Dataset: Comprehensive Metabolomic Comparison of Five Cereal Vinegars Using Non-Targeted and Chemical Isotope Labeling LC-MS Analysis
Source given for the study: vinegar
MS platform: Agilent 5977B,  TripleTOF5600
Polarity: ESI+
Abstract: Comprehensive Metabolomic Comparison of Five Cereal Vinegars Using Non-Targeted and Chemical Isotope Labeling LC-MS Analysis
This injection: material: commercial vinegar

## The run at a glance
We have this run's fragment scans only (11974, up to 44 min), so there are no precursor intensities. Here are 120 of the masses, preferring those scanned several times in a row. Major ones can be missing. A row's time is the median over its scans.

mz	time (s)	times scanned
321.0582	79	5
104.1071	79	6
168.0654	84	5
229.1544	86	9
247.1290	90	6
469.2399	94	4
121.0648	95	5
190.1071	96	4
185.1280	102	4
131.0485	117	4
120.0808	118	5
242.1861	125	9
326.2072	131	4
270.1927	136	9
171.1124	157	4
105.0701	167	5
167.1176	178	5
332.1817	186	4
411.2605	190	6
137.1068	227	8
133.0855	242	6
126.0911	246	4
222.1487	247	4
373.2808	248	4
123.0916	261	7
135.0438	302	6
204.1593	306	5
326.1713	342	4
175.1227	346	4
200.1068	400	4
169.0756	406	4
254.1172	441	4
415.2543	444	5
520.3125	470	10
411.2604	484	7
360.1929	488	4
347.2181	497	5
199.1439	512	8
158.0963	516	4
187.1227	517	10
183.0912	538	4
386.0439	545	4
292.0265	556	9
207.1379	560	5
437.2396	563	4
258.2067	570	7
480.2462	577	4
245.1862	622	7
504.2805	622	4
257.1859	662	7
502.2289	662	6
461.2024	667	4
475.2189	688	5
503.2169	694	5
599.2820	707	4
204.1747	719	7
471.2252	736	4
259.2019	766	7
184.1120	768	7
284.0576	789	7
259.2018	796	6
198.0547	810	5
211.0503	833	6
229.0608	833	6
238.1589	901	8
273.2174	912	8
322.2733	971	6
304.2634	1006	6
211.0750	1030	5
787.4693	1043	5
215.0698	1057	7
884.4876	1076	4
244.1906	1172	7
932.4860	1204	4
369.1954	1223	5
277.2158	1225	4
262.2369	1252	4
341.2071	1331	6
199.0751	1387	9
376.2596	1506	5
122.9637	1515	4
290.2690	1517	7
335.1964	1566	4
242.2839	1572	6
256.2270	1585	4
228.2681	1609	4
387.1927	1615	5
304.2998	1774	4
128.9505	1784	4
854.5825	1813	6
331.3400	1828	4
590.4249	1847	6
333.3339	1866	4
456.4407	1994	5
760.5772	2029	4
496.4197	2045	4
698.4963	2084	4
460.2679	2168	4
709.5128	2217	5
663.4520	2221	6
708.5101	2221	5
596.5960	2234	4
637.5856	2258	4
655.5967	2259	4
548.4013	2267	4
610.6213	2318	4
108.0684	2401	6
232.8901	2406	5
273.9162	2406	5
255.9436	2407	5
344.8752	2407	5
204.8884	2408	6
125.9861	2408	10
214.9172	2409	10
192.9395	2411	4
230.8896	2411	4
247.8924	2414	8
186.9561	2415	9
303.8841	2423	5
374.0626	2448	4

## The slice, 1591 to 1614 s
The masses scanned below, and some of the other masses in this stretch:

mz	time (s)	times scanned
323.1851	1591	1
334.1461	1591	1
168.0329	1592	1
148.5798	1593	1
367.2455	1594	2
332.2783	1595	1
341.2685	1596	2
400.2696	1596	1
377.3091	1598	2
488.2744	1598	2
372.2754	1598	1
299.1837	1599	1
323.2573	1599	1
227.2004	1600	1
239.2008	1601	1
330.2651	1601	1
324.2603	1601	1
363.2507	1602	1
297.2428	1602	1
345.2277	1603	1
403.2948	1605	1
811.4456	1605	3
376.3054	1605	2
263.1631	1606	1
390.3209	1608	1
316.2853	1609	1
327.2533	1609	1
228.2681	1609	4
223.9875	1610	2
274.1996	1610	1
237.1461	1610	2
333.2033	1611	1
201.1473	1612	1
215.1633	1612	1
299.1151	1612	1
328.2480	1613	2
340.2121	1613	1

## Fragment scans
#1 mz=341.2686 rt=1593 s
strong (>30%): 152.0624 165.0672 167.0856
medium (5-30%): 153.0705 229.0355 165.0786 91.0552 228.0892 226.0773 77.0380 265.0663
Low-mass fragments fit 91.0552 C7H7+, 77.0380 C6H5+. Commonly read as 91.0552 (benzyl or tropylium), though other structures fit.

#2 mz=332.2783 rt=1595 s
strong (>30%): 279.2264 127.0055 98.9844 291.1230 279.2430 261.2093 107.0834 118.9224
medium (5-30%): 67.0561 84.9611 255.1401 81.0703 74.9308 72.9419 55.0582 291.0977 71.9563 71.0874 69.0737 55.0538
Low-mass fragments fit 81.0703 C6H9+, 55.0538 C4H7+.

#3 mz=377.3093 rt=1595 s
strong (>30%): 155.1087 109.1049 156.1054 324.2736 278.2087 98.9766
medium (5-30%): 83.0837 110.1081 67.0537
Best ion formula, uncertain: C20H42NO5+. The selected precursor is its M+1 isotope peak.

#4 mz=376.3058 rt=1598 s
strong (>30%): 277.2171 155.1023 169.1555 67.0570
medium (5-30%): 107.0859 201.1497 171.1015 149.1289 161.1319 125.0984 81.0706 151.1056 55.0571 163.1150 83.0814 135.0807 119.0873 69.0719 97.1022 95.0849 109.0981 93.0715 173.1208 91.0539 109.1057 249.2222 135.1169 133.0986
The ion is C20H42NO5+. (p = 0.92).
Peak formulas, by exact mass: 277.2171 C18H29O2+; 249.2222 C17H29O+; 201.1497 C11H21O3+; 171.1015 C9H15O3+; 161.1319 C12H17+; 135.1169 C10H15+; 135.0807 C9H11O+; 107.0859 C8H11+; 97.1022 C7H13+; 95.0849 C7H11+; 91.0539 C7H7+; 81.0706 C6H9+

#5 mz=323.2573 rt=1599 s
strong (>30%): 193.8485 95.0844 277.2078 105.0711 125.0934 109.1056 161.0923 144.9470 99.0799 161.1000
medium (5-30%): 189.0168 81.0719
Best ion formula, uncertain: C20H35O3+. This spectrum alone may not be enough to confirm it.

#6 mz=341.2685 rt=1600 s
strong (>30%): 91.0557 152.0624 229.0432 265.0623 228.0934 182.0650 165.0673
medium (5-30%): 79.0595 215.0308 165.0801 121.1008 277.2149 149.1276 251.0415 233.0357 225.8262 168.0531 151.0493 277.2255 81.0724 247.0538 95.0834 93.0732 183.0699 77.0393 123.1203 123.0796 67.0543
Low-mass fragments fit 149.1276 C6H17N2O2+, 121.1008 C9H13+, 77.0393 C6H5+, 67.0543 C5H7+.

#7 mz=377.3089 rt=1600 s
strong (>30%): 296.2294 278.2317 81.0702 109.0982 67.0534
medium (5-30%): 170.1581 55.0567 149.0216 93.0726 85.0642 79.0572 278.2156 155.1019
Best ion formula, uncertain: C20H42NO5+. The selected precursor is its M+1 isotope peak.

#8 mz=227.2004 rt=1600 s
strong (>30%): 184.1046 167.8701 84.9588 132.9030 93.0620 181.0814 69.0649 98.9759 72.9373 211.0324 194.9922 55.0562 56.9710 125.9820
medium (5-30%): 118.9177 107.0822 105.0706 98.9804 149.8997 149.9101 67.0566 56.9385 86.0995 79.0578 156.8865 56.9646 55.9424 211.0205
Best ion formula, uncertain: C14H27O2+. Much of the strong signal is not assigned to this ion.

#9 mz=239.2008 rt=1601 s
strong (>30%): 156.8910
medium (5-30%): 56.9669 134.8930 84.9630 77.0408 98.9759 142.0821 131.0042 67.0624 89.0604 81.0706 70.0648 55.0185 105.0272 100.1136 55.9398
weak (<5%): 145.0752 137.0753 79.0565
Low-mass fragments fit 89.0604 C4H9O2+, 81.0706 C6H9+, 55.0185 C3H3O+.

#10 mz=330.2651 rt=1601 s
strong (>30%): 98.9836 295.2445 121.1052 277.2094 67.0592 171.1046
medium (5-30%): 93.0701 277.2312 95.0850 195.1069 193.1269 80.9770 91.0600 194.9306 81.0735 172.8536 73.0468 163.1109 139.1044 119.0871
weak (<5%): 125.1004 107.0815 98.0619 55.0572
Best ion formula, uncertain: C18H36NO4+. This spectrum alone may not be enough to confirm it. Much of the strong signal is not assigned to this ion.

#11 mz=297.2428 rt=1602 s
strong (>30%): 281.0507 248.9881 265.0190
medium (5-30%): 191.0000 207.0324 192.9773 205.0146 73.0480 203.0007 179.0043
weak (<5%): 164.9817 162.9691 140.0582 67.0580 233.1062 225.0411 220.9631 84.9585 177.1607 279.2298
Reads as siloxane background ion. (p = 0.95)

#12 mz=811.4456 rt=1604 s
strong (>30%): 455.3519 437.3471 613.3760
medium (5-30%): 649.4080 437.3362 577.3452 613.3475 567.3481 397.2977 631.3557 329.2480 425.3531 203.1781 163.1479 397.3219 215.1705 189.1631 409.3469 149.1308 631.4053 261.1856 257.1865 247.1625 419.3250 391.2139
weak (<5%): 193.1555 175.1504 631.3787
[M+H]+ of C42H66O15; a weak lead is Ilexoside xlviii, CC1(C)CCC2(C(=O)OC3OC(CO)C(O)C(O)C3O)CCC3(C)C(=CCC4C5(C)CCC(OC6OC(C(=O)O)C(O)C(O)C6O)C(C)(CO)C5CCC43C)C2C1 or something close to it. (p = 0.57). Likely class: Prenol lipids.
Peak formulas, by exact mass: 649.4080 C40H57O7+; 631.4053 C33H59O11+; 631.3557 C28H55O15+; 613.3475 C28H53O14+; 577.3452 C25H53O14+; 455.3519 C30H47O3+; 437.3471 C23H49O7+; 409.3469 C29H45O+; 397.2977 C23H41O5+; 391.2139 C22H31O6+; 329.2480 C22H33O2+; 261.1856 C17H25O2+; 189.1631 C14H21+; 163.1479 C12H19+
Possible structures for C42H66O15 [M+H]+ (probability): Ilexoside xlviii, CC1(C)CCC2(C(=O)OC3OC(CO)C(O)C(O)C3O)CCC3(C)C(=CCC4C5(C)CCC(OC6OC(C(=O)O)C(O)C(O)C6O)C(C)(CO)C5CCC43C)C2C1 0.19; Cynarasaponin C, CC1CCC2(C(=O)OC3OC(CO)C(O)C(O)C3O)CCC3(C)C(=CCC4C5(C)CCC(OC6OC(C(=O)O)C(O)C(O)C6O)C(C)(CO)C5CCC43C)C2C1C 0.17; Ilekudinoside B, CC1CCC2(C(=O)OC3OC(CO)C(O)C(O)C3O)CCC3(C)C(=CCC4C5(C)CCC(OC6OC(C(=O)O)C(O)C(O)C6O)C(C)(C)C5CCC43C)C2C1(C)O 0.04; not listed 0.60

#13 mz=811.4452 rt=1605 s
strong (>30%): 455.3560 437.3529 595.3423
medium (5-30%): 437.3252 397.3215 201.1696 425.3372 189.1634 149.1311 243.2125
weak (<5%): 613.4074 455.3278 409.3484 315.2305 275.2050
Best ion formula, uncertain: C42H67O15+. A better scan would help confirm this.

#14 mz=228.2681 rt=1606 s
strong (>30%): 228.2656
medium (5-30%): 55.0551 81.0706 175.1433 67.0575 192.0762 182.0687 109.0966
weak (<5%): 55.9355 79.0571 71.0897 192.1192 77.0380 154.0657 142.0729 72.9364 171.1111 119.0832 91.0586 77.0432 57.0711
Low-mass fragments fit 57.0711 C4H9+.

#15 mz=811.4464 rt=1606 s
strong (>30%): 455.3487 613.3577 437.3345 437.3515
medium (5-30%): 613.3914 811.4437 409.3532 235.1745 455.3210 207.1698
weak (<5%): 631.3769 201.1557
Best ion formula, uncertain: C42H67O15+. A better scan would help confirm this.

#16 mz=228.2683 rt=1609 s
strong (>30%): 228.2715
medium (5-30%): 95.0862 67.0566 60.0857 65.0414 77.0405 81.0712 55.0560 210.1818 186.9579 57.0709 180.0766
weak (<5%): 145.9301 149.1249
Low-mass fragments fit 57.0709 C4H9+.

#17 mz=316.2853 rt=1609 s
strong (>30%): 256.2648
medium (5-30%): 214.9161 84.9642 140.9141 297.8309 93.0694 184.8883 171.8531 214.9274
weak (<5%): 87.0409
Best ion formula, uncertain: C18H38NO3+. (p = 0.65).
Peak formulas, by exact mass: 256.2648 C16H34NO+ (C2H4O2 lost); 93.0694 C7H9+

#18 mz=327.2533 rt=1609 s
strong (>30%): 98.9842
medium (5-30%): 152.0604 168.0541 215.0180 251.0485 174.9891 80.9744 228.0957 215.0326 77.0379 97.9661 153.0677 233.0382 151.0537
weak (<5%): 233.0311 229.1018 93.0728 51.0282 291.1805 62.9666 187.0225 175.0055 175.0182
Best ion formula, uncertain: C19H35O4+. This spectrum alone may not be enough to confirm it. Much of the strong signal is not assigned to this ion.

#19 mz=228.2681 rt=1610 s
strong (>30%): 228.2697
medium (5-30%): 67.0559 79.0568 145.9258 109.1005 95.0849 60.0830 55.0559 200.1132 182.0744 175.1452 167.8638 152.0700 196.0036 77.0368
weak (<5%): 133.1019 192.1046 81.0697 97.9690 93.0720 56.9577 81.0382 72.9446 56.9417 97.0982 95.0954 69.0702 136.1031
Best ion formula, uncertain: C15H34N+.

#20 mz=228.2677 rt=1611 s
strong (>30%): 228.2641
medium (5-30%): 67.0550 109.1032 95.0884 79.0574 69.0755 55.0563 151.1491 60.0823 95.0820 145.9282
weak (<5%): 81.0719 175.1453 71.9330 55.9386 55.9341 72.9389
Unassigned.

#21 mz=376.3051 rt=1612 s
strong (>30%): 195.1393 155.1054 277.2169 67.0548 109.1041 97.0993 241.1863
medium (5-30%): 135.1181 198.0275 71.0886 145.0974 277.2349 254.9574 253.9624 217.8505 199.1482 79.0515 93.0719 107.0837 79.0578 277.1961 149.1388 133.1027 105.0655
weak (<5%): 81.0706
The ion is C20H42NO5+.

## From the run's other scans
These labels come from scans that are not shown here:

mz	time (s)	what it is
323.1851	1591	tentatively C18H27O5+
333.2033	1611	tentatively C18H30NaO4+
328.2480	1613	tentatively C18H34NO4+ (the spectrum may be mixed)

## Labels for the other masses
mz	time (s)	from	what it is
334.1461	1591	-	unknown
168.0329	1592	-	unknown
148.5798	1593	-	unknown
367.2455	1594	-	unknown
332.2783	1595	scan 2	unknown
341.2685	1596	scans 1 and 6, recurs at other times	unknown (perhaps background, or a peak's tail)
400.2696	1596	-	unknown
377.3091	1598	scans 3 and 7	perhaps an isotope peak of C20H42NO5+
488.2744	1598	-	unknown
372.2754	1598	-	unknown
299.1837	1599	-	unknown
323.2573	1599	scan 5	tentatively C20H35O3+
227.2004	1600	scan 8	tentatively C14H27O2+ (the spectrum may be mixed)
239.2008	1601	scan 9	unknown
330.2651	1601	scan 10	tentatively C18H36NO4+ (the spectrum may be mixed)
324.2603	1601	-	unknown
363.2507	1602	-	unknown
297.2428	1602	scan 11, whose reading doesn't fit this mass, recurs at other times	unknown (perhaps background, or a peak's tail)
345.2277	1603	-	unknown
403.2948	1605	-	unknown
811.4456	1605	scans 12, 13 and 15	tentatively Ilexoside xlviii or an isomer, C42H66O15 [M+H]+
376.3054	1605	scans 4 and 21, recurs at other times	C20H42NO5+ (perhaps background, or a peak's tail)
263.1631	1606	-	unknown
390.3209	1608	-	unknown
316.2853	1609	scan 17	tentatively C18H38NO3+
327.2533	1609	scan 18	tentatively C19H35O4+ (the spectrum may be mixed)
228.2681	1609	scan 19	tentatively C15H34N+
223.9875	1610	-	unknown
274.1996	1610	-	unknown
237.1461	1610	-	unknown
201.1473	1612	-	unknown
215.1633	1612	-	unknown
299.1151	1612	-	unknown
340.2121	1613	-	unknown